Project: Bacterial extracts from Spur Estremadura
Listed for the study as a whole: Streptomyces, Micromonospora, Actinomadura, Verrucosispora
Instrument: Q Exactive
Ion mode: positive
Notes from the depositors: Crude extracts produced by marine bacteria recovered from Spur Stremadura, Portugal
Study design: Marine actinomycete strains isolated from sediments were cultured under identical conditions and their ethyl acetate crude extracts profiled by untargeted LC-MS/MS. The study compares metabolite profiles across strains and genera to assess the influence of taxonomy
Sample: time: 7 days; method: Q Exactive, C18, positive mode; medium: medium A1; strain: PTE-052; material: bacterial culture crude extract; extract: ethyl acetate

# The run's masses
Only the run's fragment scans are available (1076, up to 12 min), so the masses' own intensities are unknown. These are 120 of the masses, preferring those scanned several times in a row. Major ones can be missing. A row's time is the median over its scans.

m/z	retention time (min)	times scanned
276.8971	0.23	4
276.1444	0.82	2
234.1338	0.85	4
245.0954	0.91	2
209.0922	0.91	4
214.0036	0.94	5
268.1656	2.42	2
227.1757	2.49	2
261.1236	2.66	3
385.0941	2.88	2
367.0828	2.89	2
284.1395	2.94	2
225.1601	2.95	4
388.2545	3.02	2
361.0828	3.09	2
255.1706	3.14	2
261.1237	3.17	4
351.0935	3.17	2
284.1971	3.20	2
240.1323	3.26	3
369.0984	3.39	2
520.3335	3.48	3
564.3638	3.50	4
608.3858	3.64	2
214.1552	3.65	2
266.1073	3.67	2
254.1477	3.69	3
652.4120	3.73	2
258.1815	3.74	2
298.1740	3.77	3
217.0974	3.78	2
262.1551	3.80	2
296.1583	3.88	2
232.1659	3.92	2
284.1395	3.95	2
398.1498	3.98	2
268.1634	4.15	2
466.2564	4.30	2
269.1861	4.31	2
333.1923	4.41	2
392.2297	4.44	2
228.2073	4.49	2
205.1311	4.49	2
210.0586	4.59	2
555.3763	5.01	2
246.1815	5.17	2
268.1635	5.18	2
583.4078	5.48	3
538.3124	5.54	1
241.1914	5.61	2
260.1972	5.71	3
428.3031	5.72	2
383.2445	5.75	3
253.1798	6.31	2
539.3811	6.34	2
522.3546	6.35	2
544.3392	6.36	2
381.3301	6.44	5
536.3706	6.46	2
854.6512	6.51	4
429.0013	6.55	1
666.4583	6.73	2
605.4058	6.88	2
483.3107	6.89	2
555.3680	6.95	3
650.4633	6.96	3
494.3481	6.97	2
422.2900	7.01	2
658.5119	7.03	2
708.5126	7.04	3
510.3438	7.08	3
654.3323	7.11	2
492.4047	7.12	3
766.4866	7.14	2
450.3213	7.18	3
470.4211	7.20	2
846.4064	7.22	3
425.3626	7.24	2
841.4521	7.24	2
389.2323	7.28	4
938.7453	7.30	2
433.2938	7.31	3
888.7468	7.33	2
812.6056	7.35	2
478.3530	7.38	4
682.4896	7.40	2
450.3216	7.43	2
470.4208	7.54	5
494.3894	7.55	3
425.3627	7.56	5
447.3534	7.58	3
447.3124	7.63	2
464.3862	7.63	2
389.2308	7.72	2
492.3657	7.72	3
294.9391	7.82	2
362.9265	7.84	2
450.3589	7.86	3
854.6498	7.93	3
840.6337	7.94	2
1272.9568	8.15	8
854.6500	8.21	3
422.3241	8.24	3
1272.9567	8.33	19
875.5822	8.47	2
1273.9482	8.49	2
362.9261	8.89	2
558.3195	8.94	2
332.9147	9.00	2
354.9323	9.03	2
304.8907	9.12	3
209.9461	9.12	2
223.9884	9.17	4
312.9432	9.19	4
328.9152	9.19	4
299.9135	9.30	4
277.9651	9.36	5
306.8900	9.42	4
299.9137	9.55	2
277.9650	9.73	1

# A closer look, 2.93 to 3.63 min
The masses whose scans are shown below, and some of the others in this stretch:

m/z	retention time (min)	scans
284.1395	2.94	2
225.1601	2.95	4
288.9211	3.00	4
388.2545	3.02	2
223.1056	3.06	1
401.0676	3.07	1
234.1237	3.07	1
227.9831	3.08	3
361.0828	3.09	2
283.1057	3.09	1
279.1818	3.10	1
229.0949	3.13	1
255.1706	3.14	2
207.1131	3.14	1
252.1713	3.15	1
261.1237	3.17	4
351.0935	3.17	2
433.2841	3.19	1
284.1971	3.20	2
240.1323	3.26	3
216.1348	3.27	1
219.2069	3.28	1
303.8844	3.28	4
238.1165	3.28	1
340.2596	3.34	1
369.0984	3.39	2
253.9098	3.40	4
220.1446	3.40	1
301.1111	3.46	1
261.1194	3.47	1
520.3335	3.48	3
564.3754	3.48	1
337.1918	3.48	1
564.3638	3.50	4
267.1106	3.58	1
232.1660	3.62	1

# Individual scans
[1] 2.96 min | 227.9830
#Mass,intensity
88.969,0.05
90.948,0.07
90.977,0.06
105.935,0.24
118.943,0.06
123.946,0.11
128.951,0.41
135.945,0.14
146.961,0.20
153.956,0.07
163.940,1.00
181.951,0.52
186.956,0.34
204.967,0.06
Reads as inorganic or metal-containing ion. Confidence 0.80.

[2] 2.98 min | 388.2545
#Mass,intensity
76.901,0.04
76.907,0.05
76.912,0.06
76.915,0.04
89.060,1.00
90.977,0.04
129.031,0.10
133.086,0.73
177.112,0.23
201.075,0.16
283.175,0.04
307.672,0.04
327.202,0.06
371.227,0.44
[M+NH4]+ of C16H34O9, probably Octaethylene glycol, OCCOCCOCCOCCOCCOCCOCCOCCO. Confidence 0.90. Class: Organooxygen compounds.
Candidates for C16H34O9 [M+NH4]+, with the chance of each:
- Octaethylene glycol, OCCOCCOCCOCCOCCOCCOCCOCCO, p=0.90
- none of these, p=0.10
Fragment ions:
- m/z 89.060 C4H9O2+
- m/z 133.086 C6H13O3+
- m/z 177.112 C8H17O4+
- m/z 201.075 C9H13O5+
- m/z 327.202 C14H31O8+ (loss of C2H7NO)
- m/z 371.227 C16H35O9+ (loss of NH3)

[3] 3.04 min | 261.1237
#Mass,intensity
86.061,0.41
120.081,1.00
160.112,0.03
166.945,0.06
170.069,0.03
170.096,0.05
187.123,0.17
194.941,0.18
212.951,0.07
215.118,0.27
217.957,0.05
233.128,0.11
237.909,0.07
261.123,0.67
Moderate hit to cyclo(-L-Phe-D-6-Hyp), O=C1C(Cc2ccccc2)NC(=O)C2(O)CCCN12; C14H16N2O3 as [M+H]+. The formula is firmer than the structure.
Fragment ions:
- m/z 86.061 C4H8NO+
- m/z 120.081 C8H10N+
- m/z 160.112 C11H14N+
- m/z 170.096 C12H12N+ (loss of C2H5NO3)
- m/z 187.123 C12H15N2+ (loss of C2H2O3)
- m/z 215.118 C13H15N2O+ (loss of CH2O2)
- m/z 261.123 C14H17N2O3+ precursor

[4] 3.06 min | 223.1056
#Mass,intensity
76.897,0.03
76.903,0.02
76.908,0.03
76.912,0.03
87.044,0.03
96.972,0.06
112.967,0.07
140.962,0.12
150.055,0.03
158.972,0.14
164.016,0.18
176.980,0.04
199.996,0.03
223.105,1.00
Composition C9H16N2NaO3+; not identified further. This ion alone may not settle the call.

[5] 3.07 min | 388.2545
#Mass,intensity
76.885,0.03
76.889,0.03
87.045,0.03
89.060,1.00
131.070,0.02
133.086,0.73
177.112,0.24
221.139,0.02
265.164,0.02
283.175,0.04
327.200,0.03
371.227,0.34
C16H34O9, seen as [M+NH4]+; assigned to Octaethylene glycol, OCCOCCOCCOCCOCCOCCOCCOCCO. Confidence 0.91.
Candidates for C16H34O9 [M+NH4]+, with the chance of each:
- Octaethylene glycol, OCCOCCOCCOCCOCCOCCOCCOCCO, p=0.91
- none of these, p=0.09
Fragment ions:
- m/z 89.060 C4H9O2+
- m/z 133.086 C6H13O3+
- m/z 177.112 C8H17O4+
- m/z 371.227 C16H35O9+ (loss of NH3)

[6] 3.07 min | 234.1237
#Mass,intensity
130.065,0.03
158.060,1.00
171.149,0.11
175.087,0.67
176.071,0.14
Ion formula probably C12H16N3O2+. Confidence 0.71.
Fragment ions:
- m/z 158.060 C10H8NO+ (loss of C2H8N2O)
- m/z 175.087 C10H11N2O+ (loss of C2H5NO)
- m/z 176.071 C10H10NO2+ (loss of C2H6N2)

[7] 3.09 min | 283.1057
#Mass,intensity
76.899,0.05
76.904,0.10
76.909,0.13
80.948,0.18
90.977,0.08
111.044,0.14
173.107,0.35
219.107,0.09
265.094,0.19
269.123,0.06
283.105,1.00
Appears at about the same time as scan 3, and the two masses fit one molecule, C14H16N2O3, as [M+H]+ there and [M+Na]+ here. The ion is then C14H16N2NaO3+.

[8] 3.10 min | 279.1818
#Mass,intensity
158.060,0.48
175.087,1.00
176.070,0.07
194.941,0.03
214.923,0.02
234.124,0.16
Likely formula C14H22N4O2 ([M+H]+, ion C14H23N4O2+). Confidence 0.88.
Fragment ions:
- m/z 175.087 C10H11N2O+
- m/z 176.070 C10H10NO2+
- m/z 234.124 C12H16N3O2+ (loss of C2H7N)

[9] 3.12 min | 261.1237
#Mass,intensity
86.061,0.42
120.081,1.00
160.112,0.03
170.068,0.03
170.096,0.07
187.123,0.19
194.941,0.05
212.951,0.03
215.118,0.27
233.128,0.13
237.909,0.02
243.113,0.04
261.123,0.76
Level 3: C14H16N2O3 | [M+H]+ | cyclo(-L-Phe-D-6-Hyp) or isomer | O=C1C(Cc2ccccc2)NC(=O)C2(O)CCCN12.
Fragment ions:
- m/z 86.061 C4H8NO+
- m/z 120.081 C8H10N+
- m/z 160.112 C11H14N+
- m/z 170.096 C12H12N+ (loss of C2H5NO3)
- m/z 187.123 C12H15N2+ (loss of C2H2O3)
- m/z 215.118 C13H15N2O+ (loss of CH2O2)
- m/z 261.123 C14H17N2O3+ precursor

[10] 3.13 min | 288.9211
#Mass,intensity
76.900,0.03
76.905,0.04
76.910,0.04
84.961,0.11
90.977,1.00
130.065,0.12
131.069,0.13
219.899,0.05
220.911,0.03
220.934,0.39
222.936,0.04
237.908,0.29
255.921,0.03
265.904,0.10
Reads as inorganic or metal-containing ion. Confidence 0.80.

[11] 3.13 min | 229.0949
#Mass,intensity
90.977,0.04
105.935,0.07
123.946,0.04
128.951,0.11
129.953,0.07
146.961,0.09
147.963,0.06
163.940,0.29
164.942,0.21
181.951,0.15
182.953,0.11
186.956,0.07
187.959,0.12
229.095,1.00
Composition C11H14N2NaO2+; not identified further. This ion alone may not settle the call.

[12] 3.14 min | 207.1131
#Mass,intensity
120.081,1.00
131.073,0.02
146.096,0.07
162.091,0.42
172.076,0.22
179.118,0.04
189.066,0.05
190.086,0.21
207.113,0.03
Composition C11H15N2O2+; not identified further. Confidence 1.00.
Fragment ions:
- m/z 120.081 C8H10N+ (loss of C3H5NO2)
- m/z 146.096 C10H12N+ (loss of CH3NO2)
- m/z 162.091 C10H12NO+ (loss of CH3NO)
- m/z 172.076 C11H10NO+ (loss of H2O + NH3)
- m/z 190.086 C11H12NO2+ (loss of NH3)
- m/z 207.113 C11H15N2O2+ precursor

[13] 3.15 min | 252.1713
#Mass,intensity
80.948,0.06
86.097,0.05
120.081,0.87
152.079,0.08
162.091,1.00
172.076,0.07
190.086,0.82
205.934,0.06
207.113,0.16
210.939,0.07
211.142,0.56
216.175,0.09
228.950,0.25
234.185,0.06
Mass differences fit C2H7N to 207.113. Fragments with one fitting formula: 120.081 C8H10N+, 86.097 C5H12N+. Possible markers: 120.081 (phenylalanine immonium). Formula: undetermined. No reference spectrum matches.

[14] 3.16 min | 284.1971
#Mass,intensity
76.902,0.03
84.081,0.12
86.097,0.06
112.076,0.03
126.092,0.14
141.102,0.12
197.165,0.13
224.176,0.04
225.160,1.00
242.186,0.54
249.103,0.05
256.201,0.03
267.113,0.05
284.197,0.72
Likely formula C14H25N3O3 ([M+H]+, ion C14H26N3O3+). Confidence 0.72.
Candidates for C14H25N3O3 [M+H]+, with the chance of each:
- CC(=O)NCCCCC1NC(=O)C(CC(C)C)NC1=O (in silico), p=0.13
- none of these, p=0.87
Fragment ions:
- m/z 84.081 C5H10N+
- m/z 86.097 C5H12N+
- m/z 126.092 C7H12NO+
- m/z 141.102 C7H13N2O+
- m/z 197.165 C11H21N2O+ (loss of C3H5NO2)
- m/z 225.160 C12H21N2O2+ (loss of C2H5NO)
- m/z 242.186 C12H24N3O2+ (loss of C2H2O)
- m/z 284.197 C14H26N3O3+ precursor

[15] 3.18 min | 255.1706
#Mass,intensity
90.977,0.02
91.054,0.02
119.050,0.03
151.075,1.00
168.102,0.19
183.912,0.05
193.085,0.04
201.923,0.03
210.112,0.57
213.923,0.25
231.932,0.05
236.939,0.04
Likely formula C13H19NO3 ([M+NH4]+, ion C13H23N2O3+). Confidence 0.86.
Candidates for C13H19NO3 [M+NH4]+, with the chance of each:
- CCCC(=O)NCCc1ccc(O)c(OC)c1 (in silico), p=0.15
- COc1cc(CCNC(=O)C(C)C)ccc1O (in silico), p=0.06
- none of these, p=0.79
Fragment ions:
- m/z 151.075 C9H11O2+
- m/z 168.102 C9H14NO2+ (loss of C4H9NO)
- m/z 210.112 C11H16NO3+ (loss of C2H7N)

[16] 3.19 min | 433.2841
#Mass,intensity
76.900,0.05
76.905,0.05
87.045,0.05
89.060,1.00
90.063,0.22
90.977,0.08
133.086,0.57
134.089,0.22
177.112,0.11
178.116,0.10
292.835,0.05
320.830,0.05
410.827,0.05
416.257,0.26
Tentatively Nonaethylene glycol, OCCOCCOCCOCCOCCOCCOCCOCCOCCO (C18H38O10, [M+NH4]+). What was isolated is the M+1 isotope of that ion. Confidence 0.65.

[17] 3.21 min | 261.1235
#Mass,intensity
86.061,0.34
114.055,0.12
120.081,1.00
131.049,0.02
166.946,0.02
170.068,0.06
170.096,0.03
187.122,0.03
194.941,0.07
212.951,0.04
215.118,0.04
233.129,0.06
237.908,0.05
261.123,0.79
Tentatively cyclo(Phe-4-Hyp), O=C1C(Cc2ccccc2)N=C(O)C2CC(O)CN12 or a related isomer (C14H16N2O3, [M+H]+). Confidence 0.59. Class: Carboxylic acids and derivatives.
Candidates for C14H16N2O3 [M+H]+, with the chance of each:
- cyclo(Phe-4-Hyp), O=C1C(Cc2ccccc2)N=C(O)C2CC(O)CN12, p=0.50
- cyclo(-L-Phe-D-6-Hyp), O=C1C(Cc2ccccc2)N=C(O)C2(O)CCCN12, p=0.10
- none of these, p=0.40
Fragment ions:
- m/z 86.061 C4H8NO+
- m/z 114.055 C5H8NO2+
- m/z 120.081 C8H10N+
- m/z 215.118 C13H15N2O+ (loss of CH2O2)
- m/z 233.129 C13H17N2O2+ (loss of CO)
- m/z 261.123 C14H17N2O3+ precursor

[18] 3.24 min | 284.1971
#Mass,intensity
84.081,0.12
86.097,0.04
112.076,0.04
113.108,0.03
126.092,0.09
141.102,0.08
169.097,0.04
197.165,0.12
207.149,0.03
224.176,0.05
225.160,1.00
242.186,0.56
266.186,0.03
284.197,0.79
Likely formula C14H25N3O3 ([M+H]+, ion C14H26N3O3+). Confidence 0.73.
Candidates for C14H25N3O3 [M+H]+, with the chance of each:
- CC(=O)NCCCCC1NC(=O)C(CC(C)C)NC1=O (in silico), p=0.13
- none of these, p=0.87
Fragment ions:
- m/z 84.081 C5H10N+
- m/z 86.097 C5H12N+
- m/z 126.092 C7H12NO+
- m/z 141.102 C7H13N2O+
- m/z 197.165 C11H21N2O+ (loss of C3H5NO2)
- m/z 224.176 C12H22N3O+ (loss of C2H4O2)
- m/z 225.160 C12H21N2O2+ (loss of C2H5NO)
- m/z 242.186 C12H24N3O2+ (loss of C2H2O)
- m/z 284.197 C14H26N3O3+ precursor

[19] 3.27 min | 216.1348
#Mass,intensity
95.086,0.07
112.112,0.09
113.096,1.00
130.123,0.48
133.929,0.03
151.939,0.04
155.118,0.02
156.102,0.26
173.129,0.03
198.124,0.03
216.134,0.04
Likely formula C9H17N3O3 ([M+H]+, ion C9H18N3O3+). Confidence 0.96.
Fragment ions:
- m/z 95.086 C7H11+
- m/z 112.112 C7H14N+
- m/z 113.096 C7H13O+
- m/z 130.123 C7H16NO+ (loss of C2H2N2O2)
- m/z 156.102 C8H14NO2+ (loss of CH4N2O)
- m/z 216.134 C9H18N3O3+ precursor

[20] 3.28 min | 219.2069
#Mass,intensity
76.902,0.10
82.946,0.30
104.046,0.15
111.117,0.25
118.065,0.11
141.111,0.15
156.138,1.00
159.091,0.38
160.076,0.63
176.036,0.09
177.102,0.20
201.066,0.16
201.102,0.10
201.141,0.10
Ion formula probably C11H27N2O2+. Some main peaks are unassigned, so the spectrum may be mixed.

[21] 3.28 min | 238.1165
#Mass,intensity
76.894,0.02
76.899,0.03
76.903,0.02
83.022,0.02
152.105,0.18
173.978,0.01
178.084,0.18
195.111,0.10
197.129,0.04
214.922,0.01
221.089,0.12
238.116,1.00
Elutes with scan 19, and together they fit one molecule, C9H17N3O3, as [M+H]+ there and [M+Na]+ here. That would make the ion C9H17N3NaO3+.
Fragment ions:
- m/z 152.105 C7H15NNaO+ (loss of C2H2N2O2)
- m/z 178.084 C8H13NNaO2+ (loss of CH4N2O)
- m/z 195.111 C8H16N2NaO2+ (loss of HNCO)
- m/z 221.089 C9H14N2NaO3+ (loss of NH3)
- m/z 238.116 C9H17N3NaO3+ precursor

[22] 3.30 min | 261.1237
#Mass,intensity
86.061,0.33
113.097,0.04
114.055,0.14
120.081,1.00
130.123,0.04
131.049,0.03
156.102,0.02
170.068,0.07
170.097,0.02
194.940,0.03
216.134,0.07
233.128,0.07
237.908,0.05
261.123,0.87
[M+H]+ of C14H16N2O3. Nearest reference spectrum cyclo(Phe-4-Hyp), O=C1NC(Cc2ccccc2)C(=O)N2CC(O)CC12; the fit is partial, so an isomer is as likely. The isomer cyclo(-L-Phe-D-6-Hyp) (O=C1C(Cc2ccccc2)NC(=O)C2(O)CCCN12) fits about as well.
Fragment ions:
- m/z 114.055 C5H8NO2+
- m/z 120.081 C8H10N+
- m/z 131.049 C9H7O+
- m/z 233.128 C13H17N2O2+ (loss of CO)
- m/z 261.123 C14H17N2O3+ precursor

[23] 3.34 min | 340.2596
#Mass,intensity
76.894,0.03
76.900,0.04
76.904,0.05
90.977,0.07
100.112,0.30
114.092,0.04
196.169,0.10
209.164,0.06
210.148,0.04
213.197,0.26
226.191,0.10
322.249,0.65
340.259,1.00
Likely formula C18H33N3O3 ([M+H]+, ion C18H34N3O3+). Confidence 0.90.
Candidates for C18H33N3O3 [M+H]+, with the chance of each:
- O=C1CCCCCNC(=O)CCCCC(=O)NCCCCCCN1 (in silico), p=0.17
- O=C1CCCCCNC(=O)CCCCCNC(=O)CCCCCN1, p=0.12
- none of these, p=0.71
Fragment ions:
- m/z 100.112 C6H14N+
- m/z 114.092 C6H12NO+
- m/z 196.169 C12H22NO+
- m/z 210.148 C12H20NO2+
- m/z 213.197 C12H25N2O+
- m/z 226.191 C12H24N3O+
- m/z 322.249 C18H32N3O2+ (loss of H2O)
- m/z 340.259 C18H34N3O3+ precursor

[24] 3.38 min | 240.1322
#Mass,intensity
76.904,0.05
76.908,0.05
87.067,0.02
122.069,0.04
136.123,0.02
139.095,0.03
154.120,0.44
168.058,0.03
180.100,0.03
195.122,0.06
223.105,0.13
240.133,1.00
Ion formula probably C9H19N3NaO3+. Confidence 0.71.
Fragment ions:
- m/z 122.069 C4H9N3Na+
- m/z 154.120 C7H17NNaO+ (loss of C2H2N2O2)
- m/z 180.100 C8H15NNaO2+ (loss of CH4N2O)
- m/z 223.105 C9H16N2NaO3+ (loss of NH3)
- m/z 240.133 C9H19N3NaO3+ precursor

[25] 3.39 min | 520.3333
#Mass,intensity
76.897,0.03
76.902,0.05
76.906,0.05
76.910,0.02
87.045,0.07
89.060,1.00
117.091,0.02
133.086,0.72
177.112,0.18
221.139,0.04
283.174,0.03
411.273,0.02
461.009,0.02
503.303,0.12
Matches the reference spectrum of undecaethylene glycol. Formula C22H46O12, ion [M+NH4]+, structure OCCOCCOCCOCCOCCOCCOCCOCCOCCOCCOCCO. Regioisomers cannot be ruled out by MS2.
Fragment ions:
- m/z 87.045 C4H7O2+
- m/z 89.060 C4H9O2+
- m/z 133.086 C6H13O3+
- m/z 177.112 C8H17O4+
- m/z 221.139 C10H21O5+

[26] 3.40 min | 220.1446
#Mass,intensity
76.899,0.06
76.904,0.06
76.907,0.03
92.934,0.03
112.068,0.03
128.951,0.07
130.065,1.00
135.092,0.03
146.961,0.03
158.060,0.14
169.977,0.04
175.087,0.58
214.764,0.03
Likely formula C12H17N3O ([M+H]+, ion C12H18N3O+). This scan alone may not settle the call. Confidence 0.71.
Candidates for C12H17N3O [M+H]+, with the chance of each:
- 1-[4-(4-aminophenyl)-1-piperazinyl]ethanone, CC(=O)N1CCN(c2ccc(N)cc2)CC1, p=0.10
- none of these, p=0.90
Fragment ions:
- m/z 130.065 C9H8N+ (loss of C3H10N2O)
- m/z 175.087 C10H11N2O+ (loss of C2H7N)

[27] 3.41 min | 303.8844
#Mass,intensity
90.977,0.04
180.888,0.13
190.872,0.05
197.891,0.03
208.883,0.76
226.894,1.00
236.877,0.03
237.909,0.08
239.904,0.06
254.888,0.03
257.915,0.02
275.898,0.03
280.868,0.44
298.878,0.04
Reads as inorganic or metal-containing ion. Confidence 0.80.

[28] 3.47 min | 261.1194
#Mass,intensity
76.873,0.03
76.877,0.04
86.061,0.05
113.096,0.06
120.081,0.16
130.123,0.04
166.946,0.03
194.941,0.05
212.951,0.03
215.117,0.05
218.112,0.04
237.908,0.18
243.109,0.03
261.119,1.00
Mass differences fit H2O to 243.109. Fragments with one fitting formula: 130.123 C7H16NO+, 120.081 C8H10N+, 113.096 C7H13O+, 86.061 C4H8NO+. Possible markers: 120.081 (phenylalanine immonium). Formula: undetermined. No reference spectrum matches.

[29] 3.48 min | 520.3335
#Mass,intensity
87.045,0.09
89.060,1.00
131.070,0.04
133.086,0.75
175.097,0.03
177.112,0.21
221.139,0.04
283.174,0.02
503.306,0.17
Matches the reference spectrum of undecaethylene glycol. Formula C22H46O12, ion [M+NH4]+, structure OCCOCCOCCOCCOCCOCCOCCOCCOCCOCCOCCO. Isomers are not excluded.
Fragment ions:
- m/z 87.045 C4H7O2+
- m/z 89.060 C4H9O2+
- m/z 131.070 C6H11O3+
- m/z 133.086 C6H13O3+
- m/z 175.097 C8H15O4+
- m/z 177.112 C8H17O4+
- m/z 221.139 C10H21O5+
- m/z 503.306 C22H47O12+ (loss of NH3)

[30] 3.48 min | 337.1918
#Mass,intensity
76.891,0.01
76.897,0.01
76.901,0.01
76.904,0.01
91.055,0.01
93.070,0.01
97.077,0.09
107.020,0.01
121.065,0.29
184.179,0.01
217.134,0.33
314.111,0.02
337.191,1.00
Composition C21H25N2O2+; not identified further. Confidence 0.99.
Fragment ions:
- m/z 93.070 C7H9+
- m/z 97.077 C5H9N2+
- m/z 121.065 C8H9O+
- m/z 217.134 C13H17N2O+
- m/z 337.191 C21H25N2O2+ precursor

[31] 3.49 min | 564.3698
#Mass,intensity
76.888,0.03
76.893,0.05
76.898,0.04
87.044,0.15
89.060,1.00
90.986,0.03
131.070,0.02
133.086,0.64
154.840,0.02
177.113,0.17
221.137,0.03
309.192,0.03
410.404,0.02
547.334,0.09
Fragments with one fitting formula: 133.086 C6H13O3+, 89.060 C4H9O2+, 87.044 C4H7O2+. Possible markers: 133.086 (polyethylene glycol unit), 89.060 (polyethylene glycol unit). Formula: undetermined. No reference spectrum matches.

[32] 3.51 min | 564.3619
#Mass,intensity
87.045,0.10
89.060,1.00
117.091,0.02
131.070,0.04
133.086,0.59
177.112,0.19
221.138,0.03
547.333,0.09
[M+NH4]+ of dodecaethylene glycol (C24H50O13); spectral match. OCCOCCOCCOCCOCCOCCOCCOCCOCCOCCOCCOCCO Regioisomers cannot be ruled out by MS2.
Fragment ions:
- m/z 87.045 C4H7O2+
- m/z 89.060 C4H9O2+
- m/z 117.091 C6H13O2+
- m/z 131.070 C6H11O3+
- m/z 133.086 C6H13O3+
- m/z 177.112 C8H17O4+
- m/z 221.138 C10H21O5+
- m/z 547.333 C24H51O13+ (loss of NH3)

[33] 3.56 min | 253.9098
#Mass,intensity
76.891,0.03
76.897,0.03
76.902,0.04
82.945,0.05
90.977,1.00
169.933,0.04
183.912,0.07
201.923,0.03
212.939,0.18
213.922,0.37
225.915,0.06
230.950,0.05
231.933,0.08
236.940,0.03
Reads as inorganic or metal-containing ion. Confidence 0.80.

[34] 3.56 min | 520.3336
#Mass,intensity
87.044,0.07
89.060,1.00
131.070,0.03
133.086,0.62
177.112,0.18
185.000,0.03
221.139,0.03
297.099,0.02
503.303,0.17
Level 2: undecaethylene glycol | C22H46O12 | [M+NH4]+ | OCCOCCOCCOCCOCCOCCOCCOCCOCCOCCOCCO.
Fragment ions:
- m/z 87.044 C4H7O2+
- m/z 89.060 C4H9O2+
- m/z 131.070 C6H11O3+
- m/z 133.086 C6H13O3+
- m/z 177.112 C8H17O4+
- m/z 221.139 C10H21O5+

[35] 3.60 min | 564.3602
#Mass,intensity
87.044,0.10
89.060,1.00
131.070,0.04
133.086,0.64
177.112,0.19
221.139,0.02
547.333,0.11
[M+NH4]+ of dodecaethylene glycol (C24H50O13); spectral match. OCCOCCOCCOCCOCCOCCOCCOCCOCCOCCOCCOCCO Regioisomers cannot be ruled out by MS2.
Fragment ions:
- m/z 87.044 C4H7O2+
- m/z 89.060 C4H9O2+
- m/z 131.070 C6H11O3+
- m/z 133.086 C6H13O3+
- m/z 177.112 C8H17O4+
- m/z 221.139 C10H21O5+
- m/z 547.333 C24H51O13+ (loss of NH3)

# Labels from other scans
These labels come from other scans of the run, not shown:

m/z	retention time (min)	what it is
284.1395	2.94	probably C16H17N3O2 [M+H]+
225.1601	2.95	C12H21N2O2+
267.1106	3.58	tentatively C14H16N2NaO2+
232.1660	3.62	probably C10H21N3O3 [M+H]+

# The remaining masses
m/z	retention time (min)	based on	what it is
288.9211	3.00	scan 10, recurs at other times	probably an inorganic or metal-containing ion (perhaps background, or a peak's tail)
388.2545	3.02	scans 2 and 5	likely Octaethylene glycol, C16H34O9 [M+NH4]+, usually a lab contaminant
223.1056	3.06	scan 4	probably C9H16N2NaO3+
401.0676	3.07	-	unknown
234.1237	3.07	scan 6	tentatively C12H16N3O2+
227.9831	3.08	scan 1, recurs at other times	probably an inorganic or metal-containing ion (perhaps background, or a peak's tail)
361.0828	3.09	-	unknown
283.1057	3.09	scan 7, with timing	probably [M+Na]+ of the molecule that gives 261.1237 (tentatively cyclo(-L-Phe-D-6-Hyp) or an isomer)
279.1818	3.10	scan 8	probably C14H22N4O2 [M+H]+
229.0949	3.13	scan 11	probably C11H14N2NaO2+
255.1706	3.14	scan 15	probably C13H19NO3 [M+NH4]+
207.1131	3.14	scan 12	C11H15N2O2+
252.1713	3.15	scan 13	unknown
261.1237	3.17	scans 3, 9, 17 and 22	tentatively cyclo(-L-Phe-D-6-Hyp) or an isomer, C14H16N2O3 [M+H]+
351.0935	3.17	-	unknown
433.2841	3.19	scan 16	perhaps an isotope peak of C18H42NO10+
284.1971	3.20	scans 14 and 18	probably C14H25N3O3 [M+H]+
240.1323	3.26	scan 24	tentatively C9H19N3NaO3+
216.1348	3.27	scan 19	probably C9H17N3O3 [M+H]+
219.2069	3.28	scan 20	tentatively C11H27N2O2+ (the spectrum may be mixed)
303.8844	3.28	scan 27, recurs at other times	probably an inorganic or metal-containing ion (perhaps background, or a peak's tail)
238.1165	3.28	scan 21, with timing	probably [M+Na]+ of the molecule that gives 216.1348 (C9H17N3O3)
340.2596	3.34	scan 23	probably C18H33N3O3 [M+H]+
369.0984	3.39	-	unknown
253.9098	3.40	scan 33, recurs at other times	probably an inorganic or metal-containing ion (perhaps background, or a peak's tail)
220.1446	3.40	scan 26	probably C12H17N3O [M+H]+
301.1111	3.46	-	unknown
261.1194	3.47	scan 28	unknown
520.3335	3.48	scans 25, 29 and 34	putatively undecaethylene glycol, C22H46O12 [M+NH4]+, usually a lab contaminant
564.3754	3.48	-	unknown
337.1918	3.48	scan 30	C21H25N2O2+
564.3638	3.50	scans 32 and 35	putatively dodecaethylene glycol, C24H50O13 [M+NH4]+, usually a lab contaminant

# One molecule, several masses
- At 3.17 min, 2 masses probably come from one molecule, tentatively cyclo(-L-Phe-D-6-Hyp) or an isomer (C14H16N2O3): 261.1237 [M+H]+ and 283.1057 [M+Na]+.
- At 3.27 min, 2 masses probably come from one molecule, C9H17N3O3: 216.1348 [M+H]+ and 238.1165 [M+Na]+.